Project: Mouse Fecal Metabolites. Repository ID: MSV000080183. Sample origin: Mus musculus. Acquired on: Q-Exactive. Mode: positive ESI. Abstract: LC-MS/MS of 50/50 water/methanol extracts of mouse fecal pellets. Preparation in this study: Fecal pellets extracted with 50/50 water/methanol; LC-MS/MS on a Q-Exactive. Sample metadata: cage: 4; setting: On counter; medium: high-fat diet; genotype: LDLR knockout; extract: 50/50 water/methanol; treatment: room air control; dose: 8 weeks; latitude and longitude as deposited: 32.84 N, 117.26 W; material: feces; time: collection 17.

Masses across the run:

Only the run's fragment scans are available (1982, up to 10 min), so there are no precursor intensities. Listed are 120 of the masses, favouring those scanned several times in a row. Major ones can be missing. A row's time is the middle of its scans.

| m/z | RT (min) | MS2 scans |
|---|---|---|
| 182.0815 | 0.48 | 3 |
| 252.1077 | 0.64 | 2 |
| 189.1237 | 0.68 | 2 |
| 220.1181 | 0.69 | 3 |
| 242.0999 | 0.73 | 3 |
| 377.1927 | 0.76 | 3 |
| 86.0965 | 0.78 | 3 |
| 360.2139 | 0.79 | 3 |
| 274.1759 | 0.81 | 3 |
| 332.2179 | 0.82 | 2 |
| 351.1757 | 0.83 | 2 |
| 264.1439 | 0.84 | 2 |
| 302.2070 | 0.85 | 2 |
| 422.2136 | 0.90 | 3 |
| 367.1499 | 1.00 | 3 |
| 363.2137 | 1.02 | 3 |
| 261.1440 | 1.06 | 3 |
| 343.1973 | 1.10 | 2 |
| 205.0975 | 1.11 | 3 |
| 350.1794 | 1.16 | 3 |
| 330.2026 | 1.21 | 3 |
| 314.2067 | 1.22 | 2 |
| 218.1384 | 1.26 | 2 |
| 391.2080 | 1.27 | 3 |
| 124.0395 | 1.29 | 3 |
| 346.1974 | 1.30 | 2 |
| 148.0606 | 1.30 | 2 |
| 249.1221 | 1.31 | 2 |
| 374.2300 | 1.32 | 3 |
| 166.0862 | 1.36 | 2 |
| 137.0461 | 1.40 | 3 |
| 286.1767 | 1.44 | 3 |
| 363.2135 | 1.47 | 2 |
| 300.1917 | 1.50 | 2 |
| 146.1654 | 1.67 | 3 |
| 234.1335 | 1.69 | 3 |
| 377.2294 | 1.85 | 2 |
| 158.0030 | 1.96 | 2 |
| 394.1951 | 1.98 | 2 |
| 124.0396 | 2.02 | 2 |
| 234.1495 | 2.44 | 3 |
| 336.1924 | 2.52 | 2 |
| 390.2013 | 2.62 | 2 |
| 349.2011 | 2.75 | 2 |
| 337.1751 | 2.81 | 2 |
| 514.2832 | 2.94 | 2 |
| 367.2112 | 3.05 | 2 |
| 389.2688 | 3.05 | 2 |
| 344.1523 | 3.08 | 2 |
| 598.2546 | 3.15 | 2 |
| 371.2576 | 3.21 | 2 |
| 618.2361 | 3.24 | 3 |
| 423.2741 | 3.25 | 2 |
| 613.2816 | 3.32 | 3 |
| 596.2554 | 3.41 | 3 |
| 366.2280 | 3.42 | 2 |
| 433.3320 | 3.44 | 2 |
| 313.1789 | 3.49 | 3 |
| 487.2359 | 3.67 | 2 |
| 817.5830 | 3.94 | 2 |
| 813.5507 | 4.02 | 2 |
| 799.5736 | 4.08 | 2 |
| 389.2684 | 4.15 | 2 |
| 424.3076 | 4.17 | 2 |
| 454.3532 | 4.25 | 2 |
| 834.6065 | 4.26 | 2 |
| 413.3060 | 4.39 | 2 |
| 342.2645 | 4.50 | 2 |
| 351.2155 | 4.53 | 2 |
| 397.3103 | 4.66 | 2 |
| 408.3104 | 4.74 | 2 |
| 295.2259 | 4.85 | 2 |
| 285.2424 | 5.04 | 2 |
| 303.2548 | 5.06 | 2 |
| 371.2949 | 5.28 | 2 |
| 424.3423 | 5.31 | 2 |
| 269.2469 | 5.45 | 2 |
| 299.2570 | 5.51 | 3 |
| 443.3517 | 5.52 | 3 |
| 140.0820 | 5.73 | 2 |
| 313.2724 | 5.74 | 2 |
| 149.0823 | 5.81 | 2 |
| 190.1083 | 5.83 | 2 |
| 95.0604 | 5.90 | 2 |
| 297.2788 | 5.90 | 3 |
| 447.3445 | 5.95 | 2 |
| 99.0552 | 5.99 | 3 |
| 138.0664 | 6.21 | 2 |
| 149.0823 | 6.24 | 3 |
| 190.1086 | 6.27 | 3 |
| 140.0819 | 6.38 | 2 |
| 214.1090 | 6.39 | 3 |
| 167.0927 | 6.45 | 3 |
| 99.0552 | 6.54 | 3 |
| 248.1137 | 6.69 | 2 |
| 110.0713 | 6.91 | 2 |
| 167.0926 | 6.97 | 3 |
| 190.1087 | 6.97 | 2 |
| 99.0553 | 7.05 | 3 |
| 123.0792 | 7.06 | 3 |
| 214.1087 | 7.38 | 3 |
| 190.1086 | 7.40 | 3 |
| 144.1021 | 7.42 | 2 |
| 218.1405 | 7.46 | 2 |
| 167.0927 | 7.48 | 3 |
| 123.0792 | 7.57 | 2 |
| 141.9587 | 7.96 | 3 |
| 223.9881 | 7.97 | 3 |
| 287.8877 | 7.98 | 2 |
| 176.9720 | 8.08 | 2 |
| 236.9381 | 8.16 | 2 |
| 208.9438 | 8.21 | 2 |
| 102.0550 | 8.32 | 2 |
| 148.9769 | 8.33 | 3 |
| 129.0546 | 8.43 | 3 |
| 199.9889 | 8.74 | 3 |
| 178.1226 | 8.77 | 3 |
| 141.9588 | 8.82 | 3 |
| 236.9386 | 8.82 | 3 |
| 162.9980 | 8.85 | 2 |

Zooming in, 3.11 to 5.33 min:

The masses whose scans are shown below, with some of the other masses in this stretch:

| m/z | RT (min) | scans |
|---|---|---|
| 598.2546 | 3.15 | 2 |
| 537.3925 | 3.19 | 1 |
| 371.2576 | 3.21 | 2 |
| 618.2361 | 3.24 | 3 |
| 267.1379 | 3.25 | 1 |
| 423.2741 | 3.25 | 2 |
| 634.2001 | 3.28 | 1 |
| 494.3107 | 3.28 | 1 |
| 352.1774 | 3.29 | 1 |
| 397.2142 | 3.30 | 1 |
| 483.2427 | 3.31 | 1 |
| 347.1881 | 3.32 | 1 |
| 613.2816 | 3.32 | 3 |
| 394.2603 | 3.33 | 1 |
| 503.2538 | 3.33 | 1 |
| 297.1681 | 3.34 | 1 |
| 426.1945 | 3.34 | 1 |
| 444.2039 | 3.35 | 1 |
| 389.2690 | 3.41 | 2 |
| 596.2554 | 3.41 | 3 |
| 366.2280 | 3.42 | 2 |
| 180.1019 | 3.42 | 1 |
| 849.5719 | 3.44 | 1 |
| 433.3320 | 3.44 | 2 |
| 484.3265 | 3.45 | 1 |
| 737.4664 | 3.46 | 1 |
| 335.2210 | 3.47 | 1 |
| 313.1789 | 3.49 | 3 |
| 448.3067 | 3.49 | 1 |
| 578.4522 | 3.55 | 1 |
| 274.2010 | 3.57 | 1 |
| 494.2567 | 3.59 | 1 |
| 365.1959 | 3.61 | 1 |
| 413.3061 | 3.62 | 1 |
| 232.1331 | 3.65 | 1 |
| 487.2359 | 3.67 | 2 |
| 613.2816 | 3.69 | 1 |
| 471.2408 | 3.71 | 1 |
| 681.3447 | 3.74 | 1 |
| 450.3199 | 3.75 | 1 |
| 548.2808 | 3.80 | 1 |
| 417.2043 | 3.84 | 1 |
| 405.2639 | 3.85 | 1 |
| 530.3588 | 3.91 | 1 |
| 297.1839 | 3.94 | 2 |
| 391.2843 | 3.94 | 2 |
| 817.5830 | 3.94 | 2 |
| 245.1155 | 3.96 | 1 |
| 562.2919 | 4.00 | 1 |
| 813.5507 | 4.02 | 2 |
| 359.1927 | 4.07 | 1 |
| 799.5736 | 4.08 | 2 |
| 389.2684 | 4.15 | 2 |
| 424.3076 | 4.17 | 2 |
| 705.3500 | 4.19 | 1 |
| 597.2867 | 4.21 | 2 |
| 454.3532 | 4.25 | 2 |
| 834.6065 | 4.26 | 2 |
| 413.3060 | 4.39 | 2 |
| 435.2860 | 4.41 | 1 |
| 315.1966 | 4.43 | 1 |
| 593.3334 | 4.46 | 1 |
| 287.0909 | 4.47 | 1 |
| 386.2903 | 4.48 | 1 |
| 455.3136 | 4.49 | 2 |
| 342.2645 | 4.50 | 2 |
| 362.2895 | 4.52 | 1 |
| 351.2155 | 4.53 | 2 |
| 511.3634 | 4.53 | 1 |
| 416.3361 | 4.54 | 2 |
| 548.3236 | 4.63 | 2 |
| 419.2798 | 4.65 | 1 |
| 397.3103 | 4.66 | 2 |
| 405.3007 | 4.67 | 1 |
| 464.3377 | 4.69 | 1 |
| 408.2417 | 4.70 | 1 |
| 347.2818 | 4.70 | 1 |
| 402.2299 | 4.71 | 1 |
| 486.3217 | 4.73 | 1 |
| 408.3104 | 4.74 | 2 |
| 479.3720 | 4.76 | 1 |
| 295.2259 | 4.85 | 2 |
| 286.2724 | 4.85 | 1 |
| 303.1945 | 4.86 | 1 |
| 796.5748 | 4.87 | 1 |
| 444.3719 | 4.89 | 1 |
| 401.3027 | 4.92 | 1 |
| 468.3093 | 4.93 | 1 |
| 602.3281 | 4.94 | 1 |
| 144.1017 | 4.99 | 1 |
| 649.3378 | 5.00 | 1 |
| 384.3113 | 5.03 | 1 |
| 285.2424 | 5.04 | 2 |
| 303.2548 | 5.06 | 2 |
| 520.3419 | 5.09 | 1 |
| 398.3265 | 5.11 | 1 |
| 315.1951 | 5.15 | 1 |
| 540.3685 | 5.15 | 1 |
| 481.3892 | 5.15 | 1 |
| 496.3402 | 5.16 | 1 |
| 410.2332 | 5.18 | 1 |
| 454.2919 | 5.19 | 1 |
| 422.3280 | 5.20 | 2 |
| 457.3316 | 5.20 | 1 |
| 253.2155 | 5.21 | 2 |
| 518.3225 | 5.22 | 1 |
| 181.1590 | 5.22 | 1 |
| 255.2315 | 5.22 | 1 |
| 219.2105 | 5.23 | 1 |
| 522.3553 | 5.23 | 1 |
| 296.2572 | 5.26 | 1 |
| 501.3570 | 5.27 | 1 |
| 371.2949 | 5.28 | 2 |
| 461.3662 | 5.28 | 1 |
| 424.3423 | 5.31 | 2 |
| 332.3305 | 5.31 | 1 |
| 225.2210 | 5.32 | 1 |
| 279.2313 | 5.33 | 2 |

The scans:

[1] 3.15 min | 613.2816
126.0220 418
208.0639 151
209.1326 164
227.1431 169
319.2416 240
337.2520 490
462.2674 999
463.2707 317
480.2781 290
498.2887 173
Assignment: [M+NH4]+ of C26H45NO10S2; a weak lead is 3-Sulfocholyltaurine, CC(CCC(=O)NCCS(=O)(=O)O)C1CCC2C3C(O)CC4CC(OS(=O)(=O)O)CCC4(C)C3CC(O)C12C or something close to it. Likely class: Steroids and steroid derivatives.
Chance of each structure for C26H45NO10S2 [M+NH4]+: 3-Sulfocholyltaurine, CC(CCC(=O)NCCS(=O)(=O)O)C1CCC2C3C(O)CC4CC(OS(=O)(=O)O)CCC4(C)C3CC(O)C12C (0.28); CC(CCC(=O)NCCS(=O)(=O)O)C1CCC2C3C(OS(=O)(=O)O)CC4CC(O)CCC4(C)C3CC(O)C12C (0.14); CC(CCC(=O)NCCS(=O)(=O)O)C1CCC2C3C(O)CC4CC(O)CCC4(C)C3CC(OS(=O)(=O)O)C12C (in silico) (0.03); none of these (0.55)
Fragment ions: 126.0220: C2H8NO3S+; 208.0639: C7H14NO4S+; 227.1431: C16H19O+; 498.2887: C23H48NO6S2+ (C3HNO4 lost)

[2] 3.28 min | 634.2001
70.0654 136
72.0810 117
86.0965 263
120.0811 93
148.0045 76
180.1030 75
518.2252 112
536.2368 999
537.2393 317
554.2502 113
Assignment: Fragments with one fitting formula: 120.0811 C8H10N+, 86.0965 C5H12N+, 72.0810 C4H10N+, 70.0654 C4H8N+. Often a marker: 86.0965 (leucine or isoleucine immonium); isomers are possible.

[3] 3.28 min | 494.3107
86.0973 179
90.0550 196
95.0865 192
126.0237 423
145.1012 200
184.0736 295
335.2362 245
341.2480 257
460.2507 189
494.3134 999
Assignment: Fragments with one fitting formula: 145.1012 C11H13+, 95.0865 C7H11+, 90.0550 C3H8NO2+, 86.0973 C5H12N+.

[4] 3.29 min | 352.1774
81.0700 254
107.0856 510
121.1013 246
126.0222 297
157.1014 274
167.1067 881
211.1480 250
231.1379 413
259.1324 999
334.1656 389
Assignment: Likely formula C15H29NO6S ([M+H]+, ion C15H30NO6S+).
Chance of each structure for C15H29NO6S [M+H]+: O=C(O)CCCCCCCCCCCC(=O)NCCS(=O)(=O)O (in silico) (0.16); none of these (0.84)
Fragment ions: 81.0700: C6H9+; 107.0856: C8H11+; 121.1013: C9H13+; 126.0222: C2H8NO3S+; 157.1014: C12H13+; 167.1067: C10H15O2+

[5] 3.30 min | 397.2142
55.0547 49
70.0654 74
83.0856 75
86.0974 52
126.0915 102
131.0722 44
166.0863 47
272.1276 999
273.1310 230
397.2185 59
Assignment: Best ion formula, uncertain: C23H29N2O4+.
Fragment ions: 55.0547: C4H7+; 70.0654: C4H8N+; 83.0856: C6H11+; 86.0974: C5H12N+; 126.0915: C7H12NO+; 166.0863: C9H12NO2+; 272.1276: C16H18NO3+ (C7H11NO lost)

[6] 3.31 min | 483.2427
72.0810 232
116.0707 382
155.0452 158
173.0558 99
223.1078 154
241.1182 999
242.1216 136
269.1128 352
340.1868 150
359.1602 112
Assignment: Fragments with one fitting formula: 116.0707 C5H10NO2+, 72.0810 C4H10N+.

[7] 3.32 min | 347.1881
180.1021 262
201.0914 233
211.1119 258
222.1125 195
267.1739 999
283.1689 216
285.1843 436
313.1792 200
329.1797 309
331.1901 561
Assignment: Best ion formula, uncertain: C20H27O5+. This scan alone may not settle the call.
Fragment ions: 201.0914: C13H13O2+ (C7H14O3 lost); 211.1119: C15H15O+ (C5H12O4 lost); 267.1739: C19H23O+ (CH4O4 lost); 283.1689: C19H23O2+ (CH2O2 + H2O lost); 285.1843: C19H25O2+ (CH2O3 lost)

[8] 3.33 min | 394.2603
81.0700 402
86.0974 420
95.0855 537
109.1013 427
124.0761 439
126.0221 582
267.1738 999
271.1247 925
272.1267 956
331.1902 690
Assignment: Best ion formula, uncertain: C22H36NO5+.
Fragment ions: 81.0700: C6H9+; 95.0855: C7H11+; 109.1013: C8H13+; 267.1738: C19H23O+; 331.1902: C20H27O4+

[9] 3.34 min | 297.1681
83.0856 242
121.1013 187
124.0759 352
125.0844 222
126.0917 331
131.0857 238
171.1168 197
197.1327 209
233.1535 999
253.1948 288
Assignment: Likely formula C16H24O5 ([M+H]+, ion C16H25O5+). This scan alone may not settle the call.
Fragment ions: 83.0856: C6H11+; 121.1013: C9H13+ (C7H12O5 lost); 131.0857: C10H11+ (C6H14O5 lost); 171.1168: C13H15+; 197.1327: C15H17+; 233.1535: C15H21O2+ (CH2O2 + H2O lost)

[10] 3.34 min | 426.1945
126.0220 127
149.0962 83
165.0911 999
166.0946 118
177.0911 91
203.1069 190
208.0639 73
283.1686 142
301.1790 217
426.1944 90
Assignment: Likely formula C21H31NO6S ([M+H]+, ion C21H32NO6S+).
Fragment ions: 126.0220: C2H8NO3S+; 149.0962: C10H13O+; 165.0911: C10H13O2+; 177.0911: C11H13O2+; 203.1069: C13H15O2+; 208.0639: C7H14NO4S+; 283.1686: C19H23O2+; 301.1790: C19H25O3+ (C2H7NO3S lost); 426.1944: precursor

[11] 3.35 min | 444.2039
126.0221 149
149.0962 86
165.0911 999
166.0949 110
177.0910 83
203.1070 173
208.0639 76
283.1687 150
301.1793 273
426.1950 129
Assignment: Losses from the precursor: H2O to 426.1950.

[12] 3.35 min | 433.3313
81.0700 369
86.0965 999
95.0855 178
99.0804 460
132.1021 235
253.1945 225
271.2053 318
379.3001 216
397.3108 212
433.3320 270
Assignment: Losses from the precursor: 2 H2O to 397.3108, 3 H2O to 379.3001. Fragments with one fitting formula: 95.0855 C7H11+, 86.0965 C5H12N+, 81.0700 C6H9+. Often a marker: 86.0965 (leucine or isoleucine immonium); isomers are possible.

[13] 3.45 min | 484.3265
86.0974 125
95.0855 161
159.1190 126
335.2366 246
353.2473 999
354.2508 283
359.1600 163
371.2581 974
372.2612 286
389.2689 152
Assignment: The ion is C26H46NO7+. This ion alone may not settle the call.
Fragment ions: 86.0974: C5H12N+; 95.0855: C7H11+; 335.2366: C24H31O+; 353.2473: C24H33O2+; 371.2581: C24H35O3+; 389.2689: C24H37O4+

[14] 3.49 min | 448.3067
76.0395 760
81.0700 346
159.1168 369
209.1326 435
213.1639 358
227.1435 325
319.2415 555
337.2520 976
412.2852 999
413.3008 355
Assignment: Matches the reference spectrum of glycocholic acid. Formula C26H43NO6, ion [M+H-H2O]+, structure C1CC2C3C(O)CC4CC(O)CCC4(C)C3CC(O)C2(C)C1C(C)CCC(=O)NCC(=O)O. Class: Steroids and steroid derivatives.
Fragment ions: 76.0395: C2H6NO2+; 81.0700: C6H9+; 159.1168: C12H15+; 209.1326: C16H17+; 213.1639: C16H21+; 227.1435: C16H19O+; 319.2415: C24H31+; 337.2520: C24H33O+; 412.2852: C26H38NO3+ (2 H2O lost)

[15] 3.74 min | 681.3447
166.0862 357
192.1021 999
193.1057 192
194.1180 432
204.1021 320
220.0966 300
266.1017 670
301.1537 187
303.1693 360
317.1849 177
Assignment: Not annotated.

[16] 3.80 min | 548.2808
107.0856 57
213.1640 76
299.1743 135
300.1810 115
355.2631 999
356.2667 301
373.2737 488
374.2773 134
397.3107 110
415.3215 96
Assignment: Fragments with one fitting formula: 107.0856 C8H11+.

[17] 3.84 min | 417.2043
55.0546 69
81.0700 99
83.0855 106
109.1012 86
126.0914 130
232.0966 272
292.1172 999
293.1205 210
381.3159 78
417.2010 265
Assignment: Fragments with one fitting formula: 109.1012 C8H13+, 83.0855 C6H11+, 81.0700 C6H9+, 55.0546 C4H7+.

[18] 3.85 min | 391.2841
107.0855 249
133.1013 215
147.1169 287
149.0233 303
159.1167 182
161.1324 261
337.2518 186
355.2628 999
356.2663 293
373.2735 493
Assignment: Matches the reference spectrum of cholic acid. Formula C24H40O5, ion [M+H-H2O]+, structure CC(CCC(=O)O)C1CCC2C3C(O)CC4CC(O)CCC4(C)C3CC(O)C12C. Could also be 1,3,12-Trihydroxycholan-24-oic acid (CC(CCC(=O)O)C1CCC2C3CCC4CC(O)CC(O)C4(C)C3CC(O)C12C). Belongs to Steroids and steroid derivatives.
Fragment ions: 107.0855: C8H11+; 133.1013: C10H13+; 147.1169: C11H15+; 159.1167: C12H15+; 161.1324: C12H17+; 337.2518: C24H33O+ (3 H2O lost); 355.2628: C24H35O2+ (2 H2O lost); 373.2735: C24H37O3+ (H2O lost)

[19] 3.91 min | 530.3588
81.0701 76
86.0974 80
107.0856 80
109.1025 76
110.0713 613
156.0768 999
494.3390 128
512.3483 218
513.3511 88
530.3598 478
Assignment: [M+H]+ of C30H47N3O5; a weak lead is His-CDCA, CC(CCC(=O)NC(Cc1cnc[nH]1)C(=O)O)C1CCC2C3C(O)CC4CC(O)CCC4(C)C3CCC12C or something close to it. Likely class: Steroids and steroid derivatives.
Fragment ions: 81.0701: C6H9+; 86.0974: C5H12N+; 107.0856: C8H11+; 110.0713: C5H8N3+; 156.0768: C6H10N3O2+; 494.3390: C30H44N3O3+ (2 H2O lost); 512.3483: C30H46N3O4+ (H2O lost); 530.3598: precursor

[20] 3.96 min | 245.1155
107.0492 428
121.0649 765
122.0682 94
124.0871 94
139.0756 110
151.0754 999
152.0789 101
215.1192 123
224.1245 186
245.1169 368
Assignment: [M+H]+ of C15H16O3; probably Batatasin IV, COc1cc(O)cc(CCc2ccccc2O)c1 or a near isomer.
Chance of each structure for C15H16O3 [M+H]+: Batatasin IV, COc1cc(O)cc(CCc2ccccc2O)c1 (0.41); COc1cc(O)cc(CCc2ccc(O)cc2)c1 (0.23); batatasin III, COc1cc(O)cc(CCc2cccc(O)c2)c1 (0.09); none of these (0.27)
Fragment ions: 107.0492: C7H7O+ (C8H10O2 lost); 121.0649: C8H9O+ (C7H8O2 lost); 139.0756: C8H11O2+ (C7H6O lost); 151.0754: C9H11O2+ (C6H6O lost); 245.1169: precursor

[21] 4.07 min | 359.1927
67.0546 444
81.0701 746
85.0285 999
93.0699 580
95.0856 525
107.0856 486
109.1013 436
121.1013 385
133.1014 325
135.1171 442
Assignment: Tentative formulas, best first: C15H27N4O6+, score 0.08. Fragments with one fitting formula: 135.1171 C10H15+, 133.1014 C10H13+, 121.1013 C9H13+, 109.1013 C8H13+, 107.0856 C8H11+, 95.0856 C7H11+, 93.0699 C7H9+, 85.0285 C4H5O2+, 81.0701 C6H9+, 67.0546 C5H7+.

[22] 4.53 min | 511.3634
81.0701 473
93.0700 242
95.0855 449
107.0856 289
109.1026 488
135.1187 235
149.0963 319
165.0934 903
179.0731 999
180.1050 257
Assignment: Fragments with one fitting formula: 107.0856 C8H11+, 95.0855 C7H11+, 93.0700 C7H9+, 81.0701 C6H9+.

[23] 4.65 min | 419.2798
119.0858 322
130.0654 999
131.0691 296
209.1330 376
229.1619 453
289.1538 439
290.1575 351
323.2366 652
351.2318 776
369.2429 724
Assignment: Likely formula C25H38O5 ([M+H]+, ion C25H39O5+). Likely class: Steroids and steroid derivatives.
Chance of each structure for C25H38O5 [M+H]+: COC(=O)CCC(C)C1CCC2C3C(=O)CC4CC(O)CCC4(C)C3CC(=O)C12C (in silico) (0.16); COC(=O)CCC(C)C1CCC2C3C(=O)C(O)C4CC(=O)CCC4(C)C3CCC12C (0.04); none of these (0.80)
Fragment ions: 119.0858: C9H11+; 209.1330: C16H17+; 323.2366: C23H31O+; 351.2318: C24H31O2+; 369.2429: C24H33O3+

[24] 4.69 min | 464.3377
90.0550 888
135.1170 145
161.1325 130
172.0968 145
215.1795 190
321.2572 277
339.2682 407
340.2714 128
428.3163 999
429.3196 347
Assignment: Neutral formula C27H45NO5 ([M+H]+); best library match Ala-DCA, SMILES CC(CCC(=O)NC(C)C(=O)O)C1CCC2C3CCC4CC(O)CCC4(C)C3CC(O)C12C. Ambiguous: Ala-HDCA (CC(NC(=O)CCC(C)C1CCC2C3CC(O)C4CC(O)CCC4(C)C3CCC12C)C(=O)O) fits too.
Fragment ions: 90.0550: C3H8NO2+; 135.1170: C10H15+; 161.1325: C12H17+; 172.0968: C8H14NO3+; 215.1795: C16H23+; 321.2572: C24H33+; 339.2682: C24H35O+; 428.3163: C27H42NO3+ (2 H2O lost)

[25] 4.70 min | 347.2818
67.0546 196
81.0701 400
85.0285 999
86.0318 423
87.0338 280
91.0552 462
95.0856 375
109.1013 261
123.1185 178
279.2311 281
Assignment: Likely formula C19H38O5 ([M+H]+, ion C19H39O5+). This scan alone may not settle the call.
Fragment ions: 67.0546: C5H7+; 81.0701: C6H9+; 85.0285: C4H5O2+; 91.0552: C7H7+; 95.0856: C7H11+; 109.1013: C8H13+; 279.2311: C18H31O2+

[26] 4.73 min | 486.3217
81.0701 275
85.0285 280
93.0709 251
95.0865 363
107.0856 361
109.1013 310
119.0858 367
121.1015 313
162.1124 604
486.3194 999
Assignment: Elutes with scan 24, and together they fit one molecule, C27H45NO5, as [M+H]+ there and [M+Na]+ here. Without that clue: Best ion formula, uncertain: C22H49NO8P+. This ion alone may not settle the call.
Fragment ions: 81.0701: C6H9+; 85.0285: C4H5O2+; 93.0709: C7H9+; 95.0865: C7H11+; 107.0856: C8H11+; 109.1013: C8H13+; 119.0858: C9H11+; 121.1015: C9H13+; 162.1124: C7H16NO3+; 486.3194: precursor

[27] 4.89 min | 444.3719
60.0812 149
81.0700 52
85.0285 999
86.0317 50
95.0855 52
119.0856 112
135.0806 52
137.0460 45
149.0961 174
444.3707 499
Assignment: Likely formula C25H49NO5 ([M+H]+, ion C25H50NO5+). Likely class: Fatty Acyls.
Fragment ions: 60.0812: C3H10N+; 81.0700: C6H9+; 85.0285: C4H5O2+; 95.0855: C7H11+; 119.0856: C9H11+; 135.0806: C9H11O+; 149.0961: C10H13O+; 444.3707: precursor

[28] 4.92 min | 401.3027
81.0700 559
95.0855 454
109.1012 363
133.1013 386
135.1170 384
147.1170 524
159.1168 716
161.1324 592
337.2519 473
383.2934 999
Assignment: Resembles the [M+H-2H2O]+ spectrum of Muricholic acid (CC(CCC(=O)O)C1CCC2C3C(O)C(O)C4CC(O)CCC4(C)C3CCC12C, m/z 373.2737); the precursor differs by +C2H4. Ion formula C26H41O3+. The link is tentative.
Fragment ions: 81.0700: C6H9+; 95.0855: C7H11+; 109.1012: C8H13+; 133.1013: C10H13+; 135.1170: C10H15+; 147.1170: C11H15+; 159.1168: C12H15+; 161.1324: C12H17+; 337.2519: C24H33O+; 383.2934: C26H39O2+ (H2O lost)

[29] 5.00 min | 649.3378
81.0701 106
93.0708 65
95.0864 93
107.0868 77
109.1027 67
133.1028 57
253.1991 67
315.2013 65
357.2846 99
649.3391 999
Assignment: Fragments with one fitting formula: 107.0868 C8H11+, 95.0864 C7H11+, 93.0708 C7H9+, 81.0701 C6H9+.

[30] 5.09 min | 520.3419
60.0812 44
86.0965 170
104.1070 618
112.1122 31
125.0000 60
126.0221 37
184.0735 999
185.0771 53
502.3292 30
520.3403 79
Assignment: lysophosphatidylcholine; LPC 18:2; C26H50NO7P; [M+H]+.
Fragment ions: 60.0812: C3H10N+; 86.0965: C5H12N+; 104.1070: C5H14NO+; 125.0000: C2H6O4P+; 184.0735: C5H15NO4P+; 520.3403: precursor

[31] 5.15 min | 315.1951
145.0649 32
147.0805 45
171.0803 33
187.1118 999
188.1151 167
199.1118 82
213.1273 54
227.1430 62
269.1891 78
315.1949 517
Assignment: C20H26O3, seen as [M+H]+. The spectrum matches 1,4a-dimethyl-9-oxo-7-propan-2-yl-3,4,10,10a-tetrahydro-2H-phenanthrene-1-carboxylic acid, CC(C)c1ccc2c(c1)C(=O)CC1C(C)(C(=O)O)CCCC21C (MSI level 2). Class: Lipids and lipid-like molecules > Prenol lipids.
Fragment ions: 145.0649: C10H9O+ (C10H18O2 lost); 147.0805: C10H11O+ (C10H16O2 lost); 171.0803: C12H11O+ (C8H16O2 lost); 187.1118: C13H15O+ (C7H12O2 lost); 199.1118: C14H15O+ (C6H12O2 lost); 213.1273: C15H17O+ (C5H10O2 lost); 227.1430: C16H19O+ (C4H8O2 lost); 269.1891: C19H25O+ (CH2O2 lost); 315.1949: precursor

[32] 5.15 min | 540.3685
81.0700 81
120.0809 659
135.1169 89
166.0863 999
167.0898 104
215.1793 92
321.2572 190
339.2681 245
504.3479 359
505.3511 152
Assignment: Level 2: Phe-DCA | C33H49NO5 | [M+H]+ | CC(CCC(=O)NC(Cc1ccccc1)C(=O)O)C1CCC2C3CCC4CC(O)CCC4(C)C3CC(O)C12C The isomer Phe-HDCA (CC(CCC(=O)NC(Cc1ccccc1)C(=O)O)C1CCC2C3CC(O)C4CC(O)CCC4(C)C3CCC12C) fits about as well.
Fragment ions: 81.0700: C6H9+; 120.0809: C8H10N+; 135.1169: C10H15+; 166.0863: C9H12NO2+; 215.1793: C16H23+; 321.2572: C24H33+; 339.2681: C24H35O+; 504.3479: C33H46NO3+ (2 H2O lost)

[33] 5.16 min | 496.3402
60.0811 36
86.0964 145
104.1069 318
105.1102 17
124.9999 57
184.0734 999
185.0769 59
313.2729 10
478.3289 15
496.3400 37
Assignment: Level 3: LPC 16:0 | C24H50NO7P | [M+H]+.
Fragment ions: 86.0964: C5H12N+; 104.1069: C5H14NO+; 124.9999: C2H6O4P+; 184.0734: C5H15NO4P+; 496.3400: precursor

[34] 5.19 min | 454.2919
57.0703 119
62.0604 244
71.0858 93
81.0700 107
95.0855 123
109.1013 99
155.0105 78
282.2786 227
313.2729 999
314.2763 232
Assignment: LPE 16:0, C21H44NO7P, [M+H]+; lysophosphatidylethanolamine by its class-specific fragments. The spectrum gives chain length, not branching or attachment site.
Fragment ions: 57.0703: C4H9+; 62.0604: C2H8NO+; 71.0858: C5H11+; 81.0700: C6H9+; 95.0855: C7H11+; 109.1013: C8H13+; 155.0105: C3H8O5P+; 282.2786: C18H36NO+ (C3H9O6P lost); 313.2729: C19H37O3+ (C2H8NO4P lost)

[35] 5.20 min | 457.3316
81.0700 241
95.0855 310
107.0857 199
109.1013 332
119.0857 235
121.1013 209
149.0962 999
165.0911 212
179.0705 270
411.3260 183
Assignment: Level 3: related to the [M+H]+ ion of Betulonic acid, C=C(C)C1CCC2(C(=O)O)CCC3(C)C(CCC4C5(C)CCC(=O)C(C)(C)C5CCC43C)C12, with +O -CH2 (+1.9793 Da). Ion C29H45O4+, neutral C29H44O4. Treat the relationship as a lead only.
Fragment ions: 81.0700: C6H9+; 95.0855: C7H11+; 107.0857: C8H11+; 109.1013: C8H13+; 119.0857: C9H11+; 121.1013: C9H13+; 149.0962: C10H13O+; 411.3260: C28H43O2+ (CH2O2 lost)

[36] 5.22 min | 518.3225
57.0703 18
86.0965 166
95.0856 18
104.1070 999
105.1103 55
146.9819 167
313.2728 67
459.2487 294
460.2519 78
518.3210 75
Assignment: Comes out with scan 33, and the two masses fit one molecule, C24H50NO7P, as [M+H]+ there and [M+Na]+ here. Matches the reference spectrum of LPC 16:0: C24H50NO7P, ion [M+Na]+. Class: lysophosphatidylcholine.
Fragment ions: 57.0703: C4H9+; 86.0965: C5H12N+; 95.0856: C7H11+; 104.1070: C5H14NO+; 146.9819: C2H5NaO4P+; 313.2728: C19H37O3+; 459.2487: C21H41NaO7P+ (C3H9N lost); 518.3210: precursor

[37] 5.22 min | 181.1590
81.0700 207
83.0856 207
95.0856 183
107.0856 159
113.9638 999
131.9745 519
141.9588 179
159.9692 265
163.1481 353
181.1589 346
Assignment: The ion is C12H21O+.

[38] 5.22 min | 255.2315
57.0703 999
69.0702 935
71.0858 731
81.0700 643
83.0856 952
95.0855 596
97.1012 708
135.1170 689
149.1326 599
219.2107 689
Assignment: The ion is C16H31O2+.
Fragment ions: 57.0703: C4H9+ (C12H22O2 lost); 69.0702: C5H9+ (C11H22O2 lost); 71.0858: C5H11+ (C11H20O2 lost); 81.0700: C6H9+ (C10H22O2 lost); 83.0856: C6H11+ (C10H20O2 lost); 95.0855: C7H11+ (C9H20O2 lost); 97.1012: C7H13+ (C9H18O2 lost); 135.1170: C10H15+; 219.2107: C16H27+ (2 H2O lost)

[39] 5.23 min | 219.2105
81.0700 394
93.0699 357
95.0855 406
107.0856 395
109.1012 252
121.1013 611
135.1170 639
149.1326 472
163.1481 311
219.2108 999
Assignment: The ion is C16H27+.
Fragment ions: 81.0700: C6H9+ (C10H18 lost); 93.0699: C7H9+ (C9H18 lost); 95.0855: C7H11+ (C9H16 lost); 107.0856: C8H11+ (C8H16 lost); 109.1012: C8H13+ (C8H14 lost); 121.1013: C9H13+ (C7H14 lost); 135.1170: C10H15+ (C6H12 lost); 149.1326: C11H17+ (C5H10 lost); 163.1481: C12H19+ (C4H8 lost); 219.2108: precursor

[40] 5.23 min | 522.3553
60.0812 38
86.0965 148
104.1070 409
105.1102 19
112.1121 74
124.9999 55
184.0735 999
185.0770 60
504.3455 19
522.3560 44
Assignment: [M+H]+ of LPC 18:1, C26H52NO7P (rule-based lipid annotation). The chain is known only by its carbons and double bonds.
Fragment ions: 86.0965: C5H12N+; 104.1070: C5H14NO+; 112.1121: C7H14N+; 124.9999: C2H6O4P+; 184.0735: C5H15NO4P+; 522.3560: precursor

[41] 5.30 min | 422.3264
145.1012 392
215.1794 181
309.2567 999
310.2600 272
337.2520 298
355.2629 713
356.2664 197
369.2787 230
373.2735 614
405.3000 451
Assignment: [M+NH4]+ of C25H40O4: methyl (3alpha)-3-hydroxy-12-oxocholan-24-oate, COC(=O)CCC(C)C1CCC2C3CCC4CC(O)CCC4(C)C3CC(=O)C12C, or an isomer much like it. Likely class: Steroids and steroid derivatives.
Chance of each structure for C25H40O4 [M+NH4]+: methyl (3alpha)-3-hydroxy-12-oxocholan-24-oate, COC(=O)CCC(C)C1CCC2C3CCC4CC(O)CCC4(C)C3CC(=O)C12C (0.36); COC1CCC2(C)C(CCC3C2CC(=O)C2(C)C(C(C)CCC(=O)O)CCC32)C1 (0.09); COC(=O)CCC(C)C1CCC2C3CCC4CCCCC4(C)C3C(O)C(=O)C12C (0.03); none of these (0.52)
Fragment ions: 145.1012: C11H13+; 215.1794: C16H23+; 309.2567: C23H33+; 337.2520: C24H33O+; 355.2629: C24H35O2+; 369.2787: C25H37O2+ (2 H2O + NH3 lost); 373.2735: C24H37O3+; 405.3000: C25H41O4+ (NH3 lost)

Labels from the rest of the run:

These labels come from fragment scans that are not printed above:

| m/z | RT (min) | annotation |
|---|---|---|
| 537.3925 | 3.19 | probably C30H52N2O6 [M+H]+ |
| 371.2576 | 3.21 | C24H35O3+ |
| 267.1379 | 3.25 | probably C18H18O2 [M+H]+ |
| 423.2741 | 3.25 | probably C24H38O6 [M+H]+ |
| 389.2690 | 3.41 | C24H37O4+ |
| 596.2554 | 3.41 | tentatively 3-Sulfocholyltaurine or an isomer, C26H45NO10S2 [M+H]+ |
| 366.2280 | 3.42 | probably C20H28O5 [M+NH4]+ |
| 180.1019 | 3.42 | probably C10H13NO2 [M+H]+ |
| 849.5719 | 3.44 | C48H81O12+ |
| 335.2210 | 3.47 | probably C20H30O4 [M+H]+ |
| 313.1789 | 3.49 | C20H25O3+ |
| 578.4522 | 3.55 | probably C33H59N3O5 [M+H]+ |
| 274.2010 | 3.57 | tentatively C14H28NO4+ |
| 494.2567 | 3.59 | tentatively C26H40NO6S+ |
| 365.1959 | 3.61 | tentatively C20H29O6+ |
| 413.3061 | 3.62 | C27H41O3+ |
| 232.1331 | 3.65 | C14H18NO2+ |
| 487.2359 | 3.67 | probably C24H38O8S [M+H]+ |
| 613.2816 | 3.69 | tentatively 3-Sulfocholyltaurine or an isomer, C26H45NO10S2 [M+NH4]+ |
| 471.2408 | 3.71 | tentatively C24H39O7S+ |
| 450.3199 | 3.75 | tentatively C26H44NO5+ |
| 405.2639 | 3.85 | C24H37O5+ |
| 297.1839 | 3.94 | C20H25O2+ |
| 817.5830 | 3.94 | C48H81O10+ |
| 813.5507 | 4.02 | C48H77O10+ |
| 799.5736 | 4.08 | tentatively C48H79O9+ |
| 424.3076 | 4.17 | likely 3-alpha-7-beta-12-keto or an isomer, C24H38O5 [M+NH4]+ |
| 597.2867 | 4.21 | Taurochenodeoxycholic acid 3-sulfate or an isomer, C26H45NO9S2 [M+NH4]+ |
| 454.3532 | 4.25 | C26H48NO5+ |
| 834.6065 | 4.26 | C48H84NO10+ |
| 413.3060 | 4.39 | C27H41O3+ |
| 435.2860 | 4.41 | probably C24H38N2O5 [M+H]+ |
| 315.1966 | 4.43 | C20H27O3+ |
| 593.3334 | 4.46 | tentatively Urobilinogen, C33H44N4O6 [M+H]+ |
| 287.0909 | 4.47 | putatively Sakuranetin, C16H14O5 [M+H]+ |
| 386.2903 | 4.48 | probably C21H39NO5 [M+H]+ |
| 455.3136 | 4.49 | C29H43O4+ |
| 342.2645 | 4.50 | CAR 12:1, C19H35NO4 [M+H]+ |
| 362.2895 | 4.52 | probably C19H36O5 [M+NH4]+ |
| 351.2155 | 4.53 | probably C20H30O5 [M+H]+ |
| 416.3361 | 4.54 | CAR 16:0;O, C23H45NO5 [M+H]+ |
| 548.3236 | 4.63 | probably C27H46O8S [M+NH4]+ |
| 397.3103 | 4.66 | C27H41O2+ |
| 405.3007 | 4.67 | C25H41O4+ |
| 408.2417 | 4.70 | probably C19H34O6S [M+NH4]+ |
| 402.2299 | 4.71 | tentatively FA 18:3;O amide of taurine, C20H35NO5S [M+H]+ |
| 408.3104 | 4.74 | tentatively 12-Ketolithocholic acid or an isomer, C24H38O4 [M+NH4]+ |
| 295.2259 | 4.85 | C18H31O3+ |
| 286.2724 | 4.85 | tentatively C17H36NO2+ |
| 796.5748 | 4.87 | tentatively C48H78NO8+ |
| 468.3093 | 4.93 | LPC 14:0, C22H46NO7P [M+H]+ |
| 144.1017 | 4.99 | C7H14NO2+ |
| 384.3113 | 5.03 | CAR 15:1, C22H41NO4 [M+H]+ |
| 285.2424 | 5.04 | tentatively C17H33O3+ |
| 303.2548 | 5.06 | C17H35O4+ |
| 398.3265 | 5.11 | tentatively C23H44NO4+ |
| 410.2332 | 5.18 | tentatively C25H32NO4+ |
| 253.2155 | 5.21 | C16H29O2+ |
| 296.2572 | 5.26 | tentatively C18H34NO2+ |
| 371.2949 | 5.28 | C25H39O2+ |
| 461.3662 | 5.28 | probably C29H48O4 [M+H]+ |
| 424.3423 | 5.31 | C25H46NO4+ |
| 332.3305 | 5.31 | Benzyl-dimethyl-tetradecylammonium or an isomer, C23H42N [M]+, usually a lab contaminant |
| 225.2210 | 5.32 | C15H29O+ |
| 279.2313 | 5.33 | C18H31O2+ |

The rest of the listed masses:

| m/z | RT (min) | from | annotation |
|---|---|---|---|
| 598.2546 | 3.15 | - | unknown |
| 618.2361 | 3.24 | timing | probably [M+Na]+ of the molecule that gives 613.2816 (tentatively 3-Sulfocholyltaurine or an isomer) |
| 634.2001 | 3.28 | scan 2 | unknown |
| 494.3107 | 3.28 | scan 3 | unknown |
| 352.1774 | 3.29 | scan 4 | probably C15H29NO6S [M+H]+ |
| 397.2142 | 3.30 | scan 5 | tentatively C23H29N2O4+ |
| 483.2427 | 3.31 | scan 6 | unknown |
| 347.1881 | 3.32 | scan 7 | tentatively C20H27O5+ |
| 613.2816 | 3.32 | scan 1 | tentatively 3-Sulfocholyltaurine or an isomer, C26H45NO10S2 [M+NH4]+ |
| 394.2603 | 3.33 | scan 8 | tentatively C22H36NO5+ |
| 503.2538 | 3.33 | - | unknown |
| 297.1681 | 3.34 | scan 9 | probably C16H24O5 [M+H]+ |
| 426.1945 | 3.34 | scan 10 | probably C21H31NO6S [M+H]+ |
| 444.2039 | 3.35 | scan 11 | unknown |
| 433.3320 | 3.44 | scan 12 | unknown |
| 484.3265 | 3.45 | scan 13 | probably C26H46NO7+ |
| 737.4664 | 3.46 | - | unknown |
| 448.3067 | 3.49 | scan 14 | putatively glycocholic acid, C26H43NO6 [M+H-H2O]+ |
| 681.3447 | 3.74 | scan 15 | unknown |
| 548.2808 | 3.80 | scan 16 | unknown |
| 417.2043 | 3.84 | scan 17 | unknown |
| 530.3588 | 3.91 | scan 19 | tentatively His-CDCA or an isomer, C30H47N3O5 [M+H]+ |
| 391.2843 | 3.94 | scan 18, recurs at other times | putatively cholic acid or an isomer, C24H40O5 [M+H-H2O]+ (perhaps background, or a peak's tail) |
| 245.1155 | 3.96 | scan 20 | likely Batatasin IV or an isomer, C15H16O3 [M+H]+ |
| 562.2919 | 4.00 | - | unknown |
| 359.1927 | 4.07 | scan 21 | unknown |
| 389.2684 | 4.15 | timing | probably [M+H-H2O]+ of the molecule that gives 424.3076 (likely 3-alpha-7-beta-12-keto or an isomer) |
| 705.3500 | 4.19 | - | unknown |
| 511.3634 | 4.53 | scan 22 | unknown |
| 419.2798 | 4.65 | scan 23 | probably C25H38O5 [M+H]+ |
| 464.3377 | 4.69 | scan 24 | putatively Ala-DCA or an isomer, C27H45NO5 [M+H]+ |
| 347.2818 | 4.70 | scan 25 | probably C19H38O5 [M+H]+ |
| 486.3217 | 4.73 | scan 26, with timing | tentatively C22H49NO8P+, though it may just be [M+Na]+ of the molecule that gives 464.3377 (putatively Ala-DCA or an isomer) |
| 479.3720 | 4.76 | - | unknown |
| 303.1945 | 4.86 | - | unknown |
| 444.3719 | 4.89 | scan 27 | probably C25H49NO5 [M+H]+ |
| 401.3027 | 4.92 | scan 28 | C26H41O3+ |
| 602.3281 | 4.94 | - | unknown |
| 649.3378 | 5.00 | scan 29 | unknown |
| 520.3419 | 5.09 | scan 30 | LPC 18:2, C26H50NO7P [M+H]+ |
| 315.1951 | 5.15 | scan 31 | putatively 1,4a-dimethyl-9-oxo-7-propan-2-yl-3,4,10,10a-tetrahydro-2H-phenanthrene-1-carboxylic acid, C20H26O3 [M+H]+ |
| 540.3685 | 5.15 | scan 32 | putatively Phe-DCA or an isomer, C33H49NO5 [M+H]+ |
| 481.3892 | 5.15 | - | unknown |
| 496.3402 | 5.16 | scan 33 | LPC 16:0, C24H50NO7P [M+H]+ |
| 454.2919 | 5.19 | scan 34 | LPE 16:0, C21H44NO7P [M+H]+ |
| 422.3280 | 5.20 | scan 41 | methyl (3alpha)-3-hydroxy-12-oxocholan-24-oate or an isomer, C25H40O4 [M+NH4]+ |
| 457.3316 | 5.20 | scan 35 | probably C29H44O4 [M+H]+ |
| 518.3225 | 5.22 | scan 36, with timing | probably [M+Na]+ of the molecule that gives 496.3402 (LPC 16:0) |
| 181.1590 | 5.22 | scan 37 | probably C12H21O+ |
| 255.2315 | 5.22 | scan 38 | C16H31O2+ |
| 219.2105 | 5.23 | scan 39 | C16H27+ |
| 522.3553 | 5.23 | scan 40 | LPC 18:1, C26H52NO7P [M+H]+ |
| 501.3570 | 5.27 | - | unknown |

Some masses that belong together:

- At 3.32 min, 2 masses probably come from one molecule, tentatively 3-Sulfocholyltaurine or an isomer (C26H45NO10S2): 613.2816 [M+NH4]+ and 618.2361 [M+Na]+.
- At 4.17 min, 2 masses probably come from one molecule, likely 3-alpha-7-beta-12-keto or an isomer (C24H38O5): 424.3076 [M+NH4]+ and 389.2684 [M+H-H2O]+.
- At 5.16 min, 2 masses probably come from one molecule, LPC 16:0 (C24H50NO7P): 496.3402 [M+H]+ and 518.3225 [M+Na]+.